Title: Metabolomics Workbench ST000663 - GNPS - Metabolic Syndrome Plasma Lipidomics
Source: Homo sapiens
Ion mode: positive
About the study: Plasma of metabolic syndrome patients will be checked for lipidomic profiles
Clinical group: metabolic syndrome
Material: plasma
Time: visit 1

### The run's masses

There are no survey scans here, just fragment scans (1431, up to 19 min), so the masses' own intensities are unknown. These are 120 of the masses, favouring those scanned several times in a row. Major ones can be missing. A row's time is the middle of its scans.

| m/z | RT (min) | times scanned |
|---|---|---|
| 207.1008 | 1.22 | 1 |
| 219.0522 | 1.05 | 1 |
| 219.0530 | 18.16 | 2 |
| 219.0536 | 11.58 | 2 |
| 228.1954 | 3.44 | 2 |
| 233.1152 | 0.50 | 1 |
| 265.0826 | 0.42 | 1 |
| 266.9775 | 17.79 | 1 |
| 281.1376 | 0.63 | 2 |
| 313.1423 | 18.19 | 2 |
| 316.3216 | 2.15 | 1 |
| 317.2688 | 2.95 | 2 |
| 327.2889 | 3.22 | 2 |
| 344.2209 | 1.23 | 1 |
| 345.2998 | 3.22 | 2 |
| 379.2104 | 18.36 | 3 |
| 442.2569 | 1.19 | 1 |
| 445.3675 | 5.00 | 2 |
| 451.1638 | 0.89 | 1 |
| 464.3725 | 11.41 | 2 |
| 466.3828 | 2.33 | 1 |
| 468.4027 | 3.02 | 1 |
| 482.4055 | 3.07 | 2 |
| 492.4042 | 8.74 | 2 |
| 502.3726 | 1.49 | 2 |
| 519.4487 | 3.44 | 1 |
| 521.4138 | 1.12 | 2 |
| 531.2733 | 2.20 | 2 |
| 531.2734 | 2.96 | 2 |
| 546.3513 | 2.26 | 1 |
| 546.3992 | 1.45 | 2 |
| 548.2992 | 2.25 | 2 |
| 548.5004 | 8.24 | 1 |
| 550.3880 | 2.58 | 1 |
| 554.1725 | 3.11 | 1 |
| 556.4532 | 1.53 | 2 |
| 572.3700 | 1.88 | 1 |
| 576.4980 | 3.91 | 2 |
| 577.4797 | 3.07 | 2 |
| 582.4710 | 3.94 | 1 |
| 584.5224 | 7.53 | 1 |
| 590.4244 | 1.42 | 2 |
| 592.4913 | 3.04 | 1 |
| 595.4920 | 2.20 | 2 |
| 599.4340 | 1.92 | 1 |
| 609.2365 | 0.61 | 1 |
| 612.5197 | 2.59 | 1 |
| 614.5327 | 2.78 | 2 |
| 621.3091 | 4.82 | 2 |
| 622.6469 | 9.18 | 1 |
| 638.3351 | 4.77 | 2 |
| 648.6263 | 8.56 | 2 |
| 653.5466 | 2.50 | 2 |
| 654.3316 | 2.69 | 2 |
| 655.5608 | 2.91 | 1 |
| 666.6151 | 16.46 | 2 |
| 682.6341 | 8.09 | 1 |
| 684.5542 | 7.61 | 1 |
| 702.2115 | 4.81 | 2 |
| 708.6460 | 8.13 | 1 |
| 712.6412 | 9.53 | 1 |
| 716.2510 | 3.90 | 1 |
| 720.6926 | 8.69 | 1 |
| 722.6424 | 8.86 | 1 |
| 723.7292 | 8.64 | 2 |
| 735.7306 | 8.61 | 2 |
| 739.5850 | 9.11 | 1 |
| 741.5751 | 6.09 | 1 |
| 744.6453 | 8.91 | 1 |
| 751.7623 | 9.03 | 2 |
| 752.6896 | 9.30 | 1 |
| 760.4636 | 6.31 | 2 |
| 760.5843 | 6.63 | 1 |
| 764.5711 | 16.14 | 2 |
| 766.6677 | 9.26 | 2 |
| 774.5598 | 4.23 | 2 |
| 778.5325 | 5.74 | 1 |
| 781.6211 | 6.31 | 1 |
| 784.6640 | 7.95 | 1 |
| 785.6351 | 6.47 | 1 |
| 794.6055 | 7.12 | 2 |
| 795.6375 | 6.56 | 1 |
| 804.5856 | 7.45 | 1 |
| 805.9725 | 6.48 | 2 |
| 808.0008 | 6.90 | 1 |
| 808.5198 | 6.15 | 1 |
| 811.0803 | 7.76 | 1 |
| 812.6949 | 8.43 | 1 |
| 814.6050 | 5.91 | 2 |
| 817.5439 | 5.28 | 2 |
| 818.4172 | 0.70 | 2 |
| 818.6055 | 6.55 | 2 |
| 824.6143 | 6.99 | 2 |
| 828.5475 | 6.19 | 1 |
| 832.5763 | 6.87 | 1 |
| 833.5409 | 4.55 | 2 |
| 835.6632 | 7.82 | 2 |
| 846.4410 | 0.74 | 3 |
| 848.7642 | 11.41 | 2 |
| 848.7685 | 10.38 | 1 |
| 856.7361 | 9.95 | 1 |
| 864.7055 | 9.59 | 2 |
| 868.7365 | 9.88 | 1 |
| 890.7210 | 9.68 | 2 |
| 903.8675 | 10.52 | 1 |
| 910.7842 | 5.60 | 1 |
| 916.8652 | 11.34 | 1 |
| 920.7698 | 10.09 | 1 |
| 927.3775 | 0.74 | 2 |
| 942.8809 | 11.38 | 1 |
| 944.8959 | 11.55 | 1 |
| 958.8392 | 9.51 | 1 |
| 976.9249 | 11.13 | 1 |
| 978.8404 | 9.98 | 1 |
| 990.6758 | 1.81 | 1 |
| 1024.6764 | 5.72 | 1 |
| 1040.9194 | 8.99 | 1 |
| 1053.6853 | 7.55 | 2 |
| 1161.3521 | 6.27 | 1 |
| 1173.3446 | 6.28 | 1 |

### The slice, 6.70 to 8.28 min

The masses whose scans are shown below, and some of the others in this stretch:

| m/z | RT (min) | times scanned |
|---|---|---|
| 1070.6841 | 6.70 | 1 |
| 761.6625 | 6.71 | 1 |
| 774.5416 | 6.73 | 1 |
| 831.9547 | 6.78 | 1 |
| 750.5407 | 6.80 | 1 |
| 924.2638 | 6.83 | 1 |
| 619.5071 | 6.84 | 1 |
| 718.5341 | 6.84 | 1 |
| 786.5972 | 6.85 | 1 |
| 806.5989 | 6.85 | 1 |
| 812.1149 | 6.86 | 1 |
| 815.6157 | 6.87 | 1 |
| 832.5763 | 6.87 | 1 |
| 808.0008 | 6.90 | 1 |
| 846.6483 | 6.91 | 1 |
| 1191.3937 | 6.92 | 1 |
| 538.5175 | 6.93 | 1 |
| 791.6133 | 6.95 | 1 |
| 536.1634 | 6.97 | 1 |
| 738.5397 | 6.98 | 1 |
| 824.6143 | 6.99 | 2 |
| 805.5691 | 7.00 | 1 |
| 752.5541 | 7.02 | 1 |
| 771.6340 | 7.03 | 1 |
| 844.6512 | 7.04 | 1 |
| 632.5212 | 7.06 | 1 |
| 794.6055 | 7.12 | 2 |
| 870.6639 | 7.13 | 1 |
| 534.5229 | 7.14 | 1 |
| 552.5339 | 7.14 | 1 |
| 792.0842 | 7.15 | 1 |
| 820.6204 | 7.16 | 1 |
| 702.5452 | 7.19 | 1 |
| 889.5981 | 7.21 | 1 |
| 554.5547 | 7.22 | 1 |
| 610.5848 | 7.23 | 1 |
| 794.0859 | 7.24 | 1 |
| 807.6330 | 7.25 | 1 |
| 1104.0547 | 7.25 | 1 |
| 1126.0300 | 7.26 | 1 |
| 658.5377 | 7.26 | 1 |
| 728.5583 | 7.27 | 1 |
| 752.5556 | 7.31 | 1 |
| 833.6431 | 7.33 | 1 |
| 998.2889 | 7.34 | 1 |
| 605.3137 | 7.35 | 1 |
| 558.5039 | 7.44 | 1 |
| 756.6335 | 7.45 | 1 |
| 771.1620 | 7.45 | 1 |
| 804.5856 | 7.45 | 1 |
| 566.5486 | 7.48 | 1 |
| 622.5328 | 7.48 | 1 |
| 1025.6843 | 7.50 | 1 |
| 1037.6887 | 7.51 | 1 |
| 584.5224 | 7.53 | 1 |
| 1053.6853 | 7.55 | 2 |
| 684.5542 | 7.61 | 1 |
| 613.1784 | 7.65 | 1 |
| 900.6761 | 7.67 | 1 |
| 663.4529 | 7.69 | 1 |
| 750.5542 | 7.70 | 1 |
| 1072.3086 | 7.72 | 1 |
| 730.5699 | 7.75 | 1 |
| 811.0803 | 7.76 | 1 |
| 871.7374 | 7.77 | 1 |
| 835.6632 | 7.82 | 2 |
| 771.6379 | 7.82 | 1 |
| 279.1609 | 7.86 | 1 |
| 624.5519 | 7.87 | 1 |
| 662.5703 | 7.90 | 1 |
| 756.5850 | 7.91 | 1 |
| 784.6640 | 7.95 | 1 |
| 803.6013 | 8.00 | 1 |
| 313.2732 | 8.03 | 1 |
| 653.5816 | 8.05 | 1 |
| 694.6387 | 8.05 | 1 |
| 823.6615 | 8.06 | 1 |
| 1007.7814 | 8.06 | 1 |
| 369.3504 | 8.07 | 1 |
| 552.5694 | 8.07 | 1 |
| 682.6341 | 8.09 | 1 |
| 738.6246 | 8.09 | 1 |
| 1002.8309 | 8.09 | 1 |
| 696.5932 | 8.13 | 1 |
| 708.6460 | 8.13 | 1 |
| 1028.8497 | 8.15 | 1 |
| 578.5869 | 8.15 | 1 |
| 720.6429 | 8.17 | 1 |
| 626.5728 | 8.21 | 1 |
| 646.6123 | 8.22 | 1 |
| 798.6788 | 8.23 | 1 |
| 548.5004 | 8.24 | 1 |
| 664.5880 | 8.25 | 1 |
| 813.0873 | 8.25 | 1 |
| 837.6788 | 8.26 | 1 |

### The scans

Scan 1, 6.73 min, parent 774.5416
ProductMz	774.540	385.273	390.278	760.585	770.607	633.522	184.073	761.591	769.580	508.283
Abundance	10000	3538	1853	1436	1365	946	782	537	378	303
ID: Ion formula C45H77NO7P+; adduct and structure open. Confidence 0.99.
Annotated peaks:
- 184.073 C5H15NO4P+
- 508.283 C27H43NO6P+
- 774.540 C45H77NO7P+ (precursor)

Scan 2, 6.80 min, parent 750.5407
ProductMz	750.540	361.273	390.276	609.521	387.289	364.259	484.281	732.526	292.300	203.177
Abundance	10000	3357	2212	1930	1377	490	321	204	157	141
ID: C43H77NO7P+; most likely C43H76NO7P as [M+H]+. No structure assigned. Confidence 0.99. Likely class: Glycerophospholipids.
Annotated peaks:
- 292.300 C20H38N+
- 361.273 C23H37O3+
- 387.289 C25H39O3+
- 390.276 C20H41NO4P+
- 484.281 C25H43NO6P+
- 750.540 C43H77NO7P+ (precursor)

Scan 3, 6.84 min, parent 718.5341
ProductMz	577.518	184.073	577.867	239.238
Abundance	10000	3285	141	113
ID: Ion formula C39H77NO8P+; adduct and structure open. Confidence 1.00. Likely class: Glycerophospholipids.
Annotated peaks:
- 184.073 C5H15NO4P+
- 577.518 C37H69O4+

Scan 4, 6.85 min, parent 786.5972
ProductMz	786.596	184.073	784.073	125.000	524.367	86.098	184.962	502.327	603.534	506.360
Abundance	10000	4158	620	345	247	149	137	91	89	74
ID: Level 3: PC 36:2 | C44H84NO8P | [M+H]+. Sum composition; the individual chains are not resolved.
Annotated peaks:
- 125.000 C2H6O4P+
- 184.073 C5H15NO4P+
- 786.596 C44H85NO8P+ (precursor)

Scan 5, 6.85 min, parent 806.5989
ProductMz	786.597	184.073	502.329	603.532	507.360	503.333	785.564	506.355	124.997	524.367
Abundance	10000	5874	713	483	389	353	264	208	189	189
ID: Formula only (level 4): ion C47H85NO7P+; adduct uncertain.
Annotated peaks:
- 184.073 C5H15NO4P+
- 502.329 C26H49NO6P+
- 603.532 C39H71O4+

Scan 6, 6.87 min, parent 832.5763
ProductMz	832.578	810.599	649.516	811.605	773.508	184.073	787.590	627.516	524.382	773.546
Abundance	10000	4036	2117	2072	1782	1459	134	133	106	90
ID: Best ion formula, uncertain: C46H84NNaO8P+. This scan alone may not settle the call.

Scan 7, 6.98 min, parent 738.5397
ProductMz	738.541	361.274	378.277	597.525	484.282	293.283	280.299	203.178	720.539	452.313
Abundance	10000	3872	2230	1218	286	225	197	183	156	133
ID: C42H77NO7P+; most likely C42H76NO7P as [M+H]+. No structure assigned. Confidence 0.99.
Annotated peaks:
- 280.299 C19H38N+
- 293.283 C20H37O+
- 361.274 C23H37O3+
- 378.277 C19H41NO4P+
- 484.282 C25H43NO6P+
- 597.525 C40H69O3+
- 720.539 C42H75NO6P+
- 738.541 C42H77NO7P+ (precursor)

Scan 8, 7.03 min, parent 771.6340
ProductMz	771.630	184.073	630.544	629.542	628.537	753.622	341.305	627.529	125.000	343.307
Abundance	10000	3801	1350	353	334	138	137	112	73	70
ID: Lipid: SM 39:2;O2 (C44H87N2O6P, [M+H]+).
Annotated peaks:
- 184.073 C5H15NO4P+
- 771.630 C44H88N2O6P+ (precursor)

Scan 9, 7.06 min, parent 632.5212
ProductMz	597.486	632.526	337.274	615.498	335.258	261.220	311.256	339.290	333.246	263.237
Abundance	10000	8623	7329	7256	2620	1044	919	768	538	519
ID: C39H70NO5+; most likely C39H66O5 as [M+NH4]+. No structure assigned. Confidence 0.98. Likely class: Glycerolipids.
Annotated peaks:
- 261.220 C18H29O+
- 263.237 C18H31O+
- 335.258 C21H35O3+
- 337.274 C21H37O3+
- 339.290 C21H39O3+
- 597.486 C39H65O4+
- 615.498 C39H67O5+
- 632.526 C39H70NO5+ (precursor)

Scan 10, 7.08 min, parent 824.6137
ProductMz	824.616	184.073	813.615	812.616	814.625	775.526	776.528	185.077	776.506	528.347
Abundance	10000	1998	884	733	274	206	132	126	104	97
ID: Best ion formula, uncertain: C47H87NO8P+. Confidence 0.87.
Annotated peaks:
- 184.073 C5H15NO4P+
- 528.347 C28H51NO6P+
- 824.616 C47H87NO8P+ (precursor)

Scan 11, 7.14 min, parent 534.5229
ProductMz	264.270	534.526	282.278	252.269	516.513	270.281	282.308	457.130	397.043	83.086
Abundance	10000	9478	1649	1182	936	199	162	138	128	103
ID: Ion formula C35H68NO2+; adduct and structure open. Confidence 1.00. Likely class: Sphingolipids.
Annotated peaks:
- 252.269 C17H34N+
- 264.270 C18H34N+
- 516.513 C35H66NO+
- 534.526 C35H68NO2+ (precursor)

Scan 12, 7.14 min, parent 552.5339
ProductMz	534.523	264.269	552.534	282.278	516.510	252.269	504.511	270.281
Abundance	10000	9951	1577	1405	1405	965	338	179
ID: Fragments are those of a ceramide. Mass fits Cer 18:1;O2/17:0, C35H69NO3, as [M+H]+.
Annotated peaks:
- 252.269 C17H34N+
- 264.269 C18H34N+
- 282.278 C18H36NO+
- 534.523 C35H68NO2+
- 552.534 C35H70NO3+ (precursor)

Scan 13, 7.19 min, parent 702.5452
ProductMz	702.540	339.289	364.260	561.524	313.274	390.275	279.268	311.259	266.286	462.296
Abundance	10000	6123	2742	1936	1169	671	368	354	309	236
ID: C39H77NO7P+; most likely C39H76NO7P as [M+H]+. No structure assigned. Confidence 0.99. Likely class: Glycerophospholipids.
Annotated peaks:
- 266.286 C18H36N+
- 279.268 C19H35O+
- 311.259 C19H35O3+
- 313.274 C19H37O3+
- 339.289 C21H39O3+
- 364.260 C22H36O4+•
- 390.275 C20H41NO4P+
- 561.524 C37H69O3+
- 702.540 C39H77NO7P+ (precursor)

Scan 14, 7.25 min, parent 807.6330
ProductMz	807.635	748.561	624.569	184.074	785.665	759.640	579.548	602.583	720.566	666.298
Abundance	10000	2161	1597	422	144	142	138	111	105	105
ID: Lipid SM 40:2;O2 (C45H89N2O6P, [M+Na]+); chains and positions are not fixed. Confidence 0.97.
Annotated peaks:
- 748.561 C42H80NNaO6P+
- 807.635 C45H89N2NaO6P+ (precursor)

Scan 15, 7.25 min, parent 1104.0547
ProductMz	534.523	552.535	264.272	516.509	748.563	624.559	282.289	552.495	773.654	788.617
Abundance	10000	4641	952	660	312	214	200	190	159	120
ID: Best ion formula, uncertain: C70H139N2O6+. Some main peaks are unassigned, so the spectrum may be mixed.

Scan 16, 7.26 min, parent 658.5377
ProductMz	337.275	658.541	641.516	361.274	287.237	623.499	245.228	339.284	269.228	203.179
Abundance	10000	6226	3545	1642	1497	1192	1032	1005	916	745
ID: Best ion formula, uncertain: C41H72NO5+.
Annotated peaks:
- 203.179 C15H23+
- 245.228 C18H29+
- 269.228 C20H29+
- 287.237 C20H31O+
- 337.275 C21H37O3+
- 361.274 C23H37O3+
- 641.516 C41H69O5+
- 658.541 C41H72NO5+ (precursor)

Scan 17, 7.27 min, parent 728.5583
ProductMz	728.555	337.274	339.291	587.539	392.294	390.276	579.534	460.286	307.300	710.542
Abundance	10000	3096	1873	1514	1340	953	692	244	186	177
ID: C41H78NO7P, [M+H]+: PE O-36:3 or an isomer (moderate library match). Only the total of carbons and double bonds is known.
Annotated peaks:
- 337.274 C21H37O3+
- 587.539 C39H71O3+
- 728.555 C41H79NO7P+ (precursor)

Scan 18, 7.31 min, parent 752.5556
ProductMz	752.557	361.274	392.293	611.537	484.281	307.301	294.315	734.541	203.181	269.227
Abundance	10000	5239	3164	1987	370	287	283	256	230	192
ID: Lipid PE O-38:5 (C43H78NO7P, [M+H]+); chains and positions are not fixed. Confidence 0.99.
Annotated peaks:
- 203.181 C15H23+
- 294.315 C20H40N+
- 307.301 C21H39O+
- 361.274 C23H37O3+
- 392.293 C20H43NO4P+
- 484.281 C25H43NO6P+
- 611.537 C41H71O3+
- 752.557 C43H79NO7P+ (precursor)

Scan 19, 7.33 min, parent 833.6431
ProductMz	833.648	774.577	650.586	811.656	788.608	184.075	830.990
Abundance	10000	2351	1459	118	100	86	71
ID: Lipid SM 42:3;O2 (C47H91N2O6P, [M+Na]+); chains and positions are not fixed. Confidence 0.97.
Annotated peaks:
- 774.577 C44H82NNaO6P+
- 833.648 C47H91N2NaO6P+ (precursor)

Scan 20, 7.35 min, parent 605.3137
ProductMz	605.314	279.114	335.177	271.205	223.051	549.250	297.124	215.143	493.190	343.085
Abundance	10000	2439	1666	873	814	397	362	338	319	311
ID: Formula C33H50O6P2, ion [M+H]+. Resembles Bis (2,4-di-tert-butylphenyl) pentaerythritol diphosphite (C(C)(C)(C)c1cc(C(C)(C)C)ccc1OP1OCC2(CO1)COP(Oc1ccc(C(C)(C)C)cc1C(C)(C)C)OC2) but not peak for peak; possibly an isomer.
Annotated peaks:
- 215.143 C15H19O+
- 271.205 C19H27O+
- 605.314 C33H51O6P2+ (precursor)

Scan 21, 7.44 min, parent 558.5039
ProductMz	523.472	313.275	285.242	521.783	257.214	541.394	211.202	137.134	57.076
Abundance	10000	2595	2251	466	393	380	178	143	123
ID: Best ion formula, uncertain: C33H68NO5+.
Annotated peaks:
- 285.242 C17H33O3+
- 313.275 C19H37O3+
- 523.472 C33H63O4+

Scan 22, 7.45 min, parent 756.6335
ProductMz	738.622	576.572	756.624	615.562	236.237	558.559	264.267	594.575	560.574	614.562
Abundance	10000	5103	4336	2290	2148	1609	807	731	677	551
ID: C44H86NO8+; most likely C44H85NO8 as [M+H]+. No structure assigned. Confidence 0.98.
Annotated peaks:
- 236.237 C16H30N+
- 558.559 C38H72NO+
- 576.572 C38H74NO2+
- 738.622 C44H84NO7+

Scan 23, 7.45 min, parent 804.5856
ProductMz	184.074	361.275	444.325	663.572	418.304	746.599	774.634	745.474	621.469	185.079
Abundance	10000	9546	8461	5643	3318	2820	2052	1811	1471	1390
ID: Precursor ion composition C47H83NO7P+; no structure assigned.
Annotated peaks:
- 184.074 C5H15NO4P+
- 361.275 C23H37O3+
- 444.325 C24H47NO4P+
- 621.469 C37H66O5P+
- 663.572 C45H75O3+

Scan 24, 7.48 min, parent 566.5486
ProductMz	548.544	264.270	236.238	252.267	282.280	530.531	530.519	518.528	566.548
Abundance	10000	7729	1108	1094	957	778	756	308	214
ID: ceramide; Cer 18:1;O2/18:0; C36H71NO3; [M+H]+.
Annotated peaks:
- 236.238 C16H30N+
- 264.270 C18H34N+
- 282.280 C18H36NO+
- 530.531 C36H68NO+
- 548.544 C36H70NO2+
- 566.548 C36H72NO3+ (precursor)

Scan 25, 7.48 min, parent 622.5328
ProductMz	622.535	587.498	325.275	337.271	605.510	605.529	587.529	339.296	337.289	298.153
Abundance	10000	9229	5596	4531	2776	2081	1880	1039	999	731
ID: Neutral losses: NH3 to 605.510, H2O + NH3 to 587.498.

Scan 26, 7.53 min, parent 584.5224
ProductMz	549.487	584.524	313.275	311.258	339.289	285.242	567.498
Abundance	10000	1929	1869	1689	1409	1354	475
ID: C35H70NO5+; most likely C35H66O5 as [M+NH4]+. No structure assigned. Confidence 1.00.
Annotated peaks:
- 285.242 C17H33O3+
- 311.258 C19H35O3+
- 313.275 C19H37O3+
- 339.289 C21H39O3+
- 549.487 C35H65O4+
- 567.498 C35H67O5+
- 584.524 C35H70NO5+ (precursor)

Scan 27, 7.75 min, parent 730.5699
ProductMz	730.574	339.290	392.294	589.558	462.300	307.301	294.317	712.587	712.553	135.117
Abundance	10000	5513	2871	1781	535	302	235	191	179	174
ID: Tentatively the lipid PE O-36:2 (C41H80NO7P, [M+H]+). Confidence 0.55.
Annotated peaks:
- 294.317 C20H40N+
- 307.301 C21H39O+
- 339.290 C21H39O3+
- 462.300 C23H45NO6P+
- 589.558 C39H73O3+
- 730.574 C41H81NO7P+ (precursor)

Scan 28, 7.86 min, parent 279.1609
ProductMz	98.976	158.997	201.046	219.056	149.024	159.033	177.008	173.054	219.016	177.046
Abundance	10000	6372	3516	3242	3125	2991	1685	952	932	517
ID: Probably not a sample metabolite as such: calcium adduct ion, CaC10H27N2O4+. Confidence 0.73.

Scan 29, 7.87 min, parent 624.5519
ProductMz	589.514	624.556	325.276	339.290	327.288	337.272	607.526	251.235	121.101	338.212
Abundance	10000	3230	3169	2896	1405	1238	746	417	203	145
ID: Best ion formula, uncertain: C38H74NO5+. This scan alone may not settle the call.

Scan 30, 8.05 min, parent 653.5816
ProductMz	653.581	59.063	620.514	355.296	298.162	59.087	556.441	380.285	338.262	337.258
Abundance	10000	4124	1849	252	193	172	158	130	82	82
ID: Ion formula C39H77N2O5+; adduct and structure open. Another ion of the same compound would help confirm this.

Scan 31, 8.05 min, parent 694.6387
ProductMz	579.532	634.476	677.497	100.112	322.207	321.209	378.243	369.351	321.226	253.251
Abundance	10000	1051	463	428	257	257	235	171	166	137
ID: Best ion formula, uncertain: C43H84NO5+. Confidence 0.70.
Annotated peaks:
- 100.112 C6H14N+
- 579.532 C37H71O4+

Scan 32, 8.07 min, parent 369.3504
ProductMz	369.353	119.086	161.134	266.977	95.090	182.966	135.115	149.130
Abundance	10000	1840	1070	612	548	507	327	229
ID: Best ion formula, uncertain: C27H45+. May be an in-source fragment.

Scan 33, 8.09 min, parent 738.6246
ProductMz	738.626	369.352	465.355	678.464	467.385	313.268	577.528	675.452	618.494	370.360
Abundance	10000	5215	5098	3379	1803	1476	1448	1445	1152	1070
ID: Best ion formula, uncertain: C44H84NO7+. This scan alone may not settle the call.

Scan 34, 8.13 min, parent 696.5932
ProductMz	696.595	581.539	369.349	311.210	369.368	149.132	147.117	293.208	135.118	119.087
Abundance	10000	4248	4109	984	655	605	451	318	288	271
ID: By mass alone: 149.132 C11H17+, 147.117 C11H15+, 135.118 C10H15+.

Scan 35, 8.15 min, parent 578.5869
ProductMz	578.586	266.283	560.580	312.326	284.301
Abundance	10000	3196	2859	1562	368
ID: Ion formula C38H76NO2+; adduct and structure open. Confidence 1.00.
Annotated peaks:
- 312.326 C20H42NO+
- 560.580 C38H74NO+
- 578.586 C38H76NO2+ (precursor)

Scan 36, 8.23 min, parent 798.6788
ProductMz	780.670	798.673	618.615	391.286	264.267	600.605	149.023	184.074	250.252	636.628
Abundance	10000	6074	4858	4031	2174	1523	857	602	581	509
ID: Level 4: C47H91NO8 | [M+H]+.
Annotated peaks:
- 149.023 C8H5O3+
- 250.252 C17H32N+
- 391.286 C24H39O4+
- 618.615 C45H78+•
- 636.628 C41H82NO3+
- 780.670 C47H90NO7+

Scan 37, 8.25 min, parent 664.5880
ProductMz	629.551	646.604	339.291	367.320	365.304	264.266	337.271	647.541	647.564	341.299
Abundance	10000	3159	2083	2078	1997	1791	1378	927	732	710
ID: Level 3: DG 38:3 | C41H74O5 | [M+NH4]+.
Annotated peaks:
- 339.291 C21H39O3+
- 365.304 C23H41O3+
- 367.320 C23H43O3+
- 629.551 C41H73O4+
- 647.564 C41H75O5+

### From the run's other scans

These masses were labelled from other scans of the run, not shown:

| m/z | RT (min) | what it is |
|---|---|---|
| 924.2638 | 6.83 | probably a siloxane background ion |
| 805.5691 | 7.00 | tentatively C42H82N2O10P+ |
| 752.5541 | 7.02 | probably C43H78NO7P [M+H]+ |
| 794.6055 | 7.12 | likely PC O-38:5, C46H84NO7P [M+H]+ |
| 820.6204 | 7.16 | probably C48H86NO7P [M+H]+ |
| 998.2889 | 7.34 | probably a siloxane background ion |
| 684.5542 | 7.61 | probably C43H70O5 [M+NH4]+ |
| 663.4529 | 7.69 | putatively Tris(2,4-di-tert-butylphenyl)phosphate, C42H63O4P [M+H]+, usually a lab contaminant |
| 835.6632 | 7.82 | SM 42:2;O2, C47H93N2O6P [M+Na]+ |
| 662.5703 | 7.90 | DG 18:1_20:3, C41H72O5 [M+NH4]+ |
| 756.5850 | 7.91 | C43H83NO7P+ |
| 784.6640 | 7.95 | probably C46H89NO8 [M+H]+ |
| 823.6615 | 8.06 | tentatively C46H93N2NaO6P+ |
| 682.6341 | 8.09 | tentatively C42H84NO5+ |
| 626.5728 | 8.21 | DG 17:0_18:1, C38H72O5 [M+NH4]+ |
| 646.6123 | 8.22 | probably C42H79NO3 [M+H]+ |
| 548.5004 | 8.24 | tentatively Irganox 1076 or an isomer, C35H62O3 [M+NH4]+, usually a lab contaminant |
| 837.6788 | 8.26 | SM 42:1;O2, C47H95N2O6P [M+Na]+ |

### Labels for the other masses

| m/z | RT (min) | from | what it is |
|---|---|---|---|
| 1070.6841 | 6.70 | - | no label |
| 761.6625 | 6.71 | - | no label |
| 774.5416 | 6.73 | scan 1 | C45H77NO7P+ |
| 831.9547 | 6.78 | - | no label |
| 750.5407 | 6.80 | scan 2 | probably C43H76NO7P [M+H]+ |
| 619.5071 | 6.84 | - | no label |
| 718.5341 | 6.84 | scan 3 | C39H77NO8P+ |
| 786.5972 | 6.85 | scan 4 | PC 36:2, C44H84NO8P [M+H]+ |
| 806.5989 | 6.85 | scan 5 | C47H85NO7P+ |
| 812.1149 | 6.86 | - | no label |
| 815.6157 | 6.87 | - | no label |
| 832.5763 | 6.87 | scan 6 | tentatively C46H84NNaO8P+ |
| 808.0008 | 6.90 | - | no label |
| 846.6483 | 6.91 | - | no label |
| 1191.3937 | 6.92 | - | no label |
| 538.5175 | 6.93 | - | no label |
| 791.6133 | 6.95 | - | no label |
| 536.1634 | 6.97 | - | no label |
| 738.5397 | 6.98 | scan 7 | probably C42H76NO7P [M+H]+ |
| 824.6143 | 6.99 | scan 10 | tentatively C47H87NO8P+ |
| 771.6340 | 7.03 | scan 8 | SM 39:2;O2, C44H87N2O6P [M+H]+ |
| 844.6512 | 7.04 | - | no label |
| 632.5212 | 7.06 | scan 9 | probably C39H66O5 [M+NH4]+ |
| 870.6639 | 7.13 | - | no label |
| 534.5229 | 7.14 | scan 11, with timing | probably [M+H-H2O]+ of the molecule that gives 552.5339 (Cer 18:1;O2/17:0) |
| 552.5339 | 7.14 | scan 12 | Cer 18:1;O2/17:0, C35H69NO3 [M+H]+ |
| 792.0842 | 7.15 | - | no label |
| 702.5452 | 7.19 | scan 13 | probably C39H76NO7P [M+H]+ |
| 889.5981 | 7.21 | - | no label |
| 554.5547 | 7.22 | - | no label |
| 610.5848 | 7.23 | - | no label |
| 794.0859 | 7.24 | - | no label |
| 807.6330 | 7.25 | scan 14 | SM 40:2;O2, C45H89N2O6P [M+Na]+ |
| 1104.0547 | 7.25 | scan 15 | tentatively C70H139N2O6+ (the spectrum may be mixed) |
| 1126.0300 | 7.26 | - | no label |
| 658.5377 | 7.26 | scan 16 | tentatively C41H72NO5+ |
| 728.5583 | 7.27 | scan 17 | tentatively PE O-36:3 or an isomer, C41H78NO7P [M+H]+ |
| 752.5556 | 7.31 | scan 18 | PE O-38:5, C43H78NO7P [M+H]+ |
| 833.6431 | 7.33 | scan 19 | SM 42:3;O2, C47H91N2O6P [M+Na]+ |
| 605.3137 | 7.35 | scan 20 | tentatively Bis (2,4-di-tert-butylphenyl) pentaerythritol diphosphite or an isomer, C33H50O6P2 [M+H]+, usually a lab contaminant |
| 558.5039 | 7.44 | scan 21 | tentatively C33H68NO5+ |
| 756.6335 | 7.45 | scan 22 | probably C44H85NO8 [M+H]+ |
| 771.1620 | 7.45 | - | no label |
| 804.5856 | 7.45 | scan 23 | C47H83NO7P+ |
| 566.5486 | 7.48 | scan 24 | Cer 18:1;O2/18:0, C36H71NO3 [M+H]+ |
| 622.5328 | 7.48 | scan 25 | no label |
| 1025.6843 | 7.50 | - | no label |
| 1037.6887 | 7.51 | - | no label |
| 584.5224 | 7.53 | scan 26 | probably C35H66O5 [M+NH4]+ |
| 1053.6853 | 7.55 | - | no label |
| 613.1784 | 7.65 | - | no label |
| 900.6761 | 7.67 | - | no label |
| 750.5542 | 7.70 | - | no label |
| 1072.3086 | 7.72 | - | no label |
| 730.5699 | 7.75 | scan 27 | tentatively PE O-36:2, C41H80NO7P [M+H]+ |
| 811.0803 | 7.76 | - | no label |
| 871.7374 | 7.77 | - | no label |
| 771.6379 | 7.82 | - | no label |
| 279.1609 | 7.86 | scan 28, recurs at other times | probably a calcium adduct ion (perhaps background, or a peak's tail) |
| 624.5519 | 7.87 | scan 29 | tentatively C38H74NO5+ |
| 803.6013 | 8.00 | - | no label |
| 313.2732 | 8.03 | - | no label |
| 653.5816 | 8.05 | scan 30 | probably C39H77N2O5+ |
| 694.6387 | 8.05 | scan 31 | tentatively C43H84NO5+ |
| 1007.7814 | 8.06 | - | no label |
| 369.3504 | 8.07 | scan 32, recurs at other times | tentatively C27H45+ (perhaps background, or a peak's tail) |
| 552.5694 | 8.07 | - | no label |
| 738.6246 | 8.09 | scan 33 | tentatively C44H84NO7+ |
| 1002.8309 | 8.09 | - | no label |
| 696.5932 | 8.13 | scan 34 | no label |
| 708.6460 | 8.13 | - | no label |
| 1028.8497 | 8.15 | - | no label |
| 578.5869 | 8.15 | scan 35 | C38H76NO2+ |
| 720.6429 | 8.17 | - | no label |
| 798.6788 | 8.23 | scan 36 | probably C47H91NO8 [M+H]+ |
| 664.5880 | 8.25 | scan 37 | DG 38:3, C41H74O5 [M+NH4]+ |
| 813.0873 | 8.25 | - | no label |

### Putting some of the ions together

- At 7.14 min, 2 masses probably come from one molecule, Cer 18:1;O2/17:0 (C35H69NO3): 552.5339 [M+H]+ and 534.5229 [M+H-H2O]+.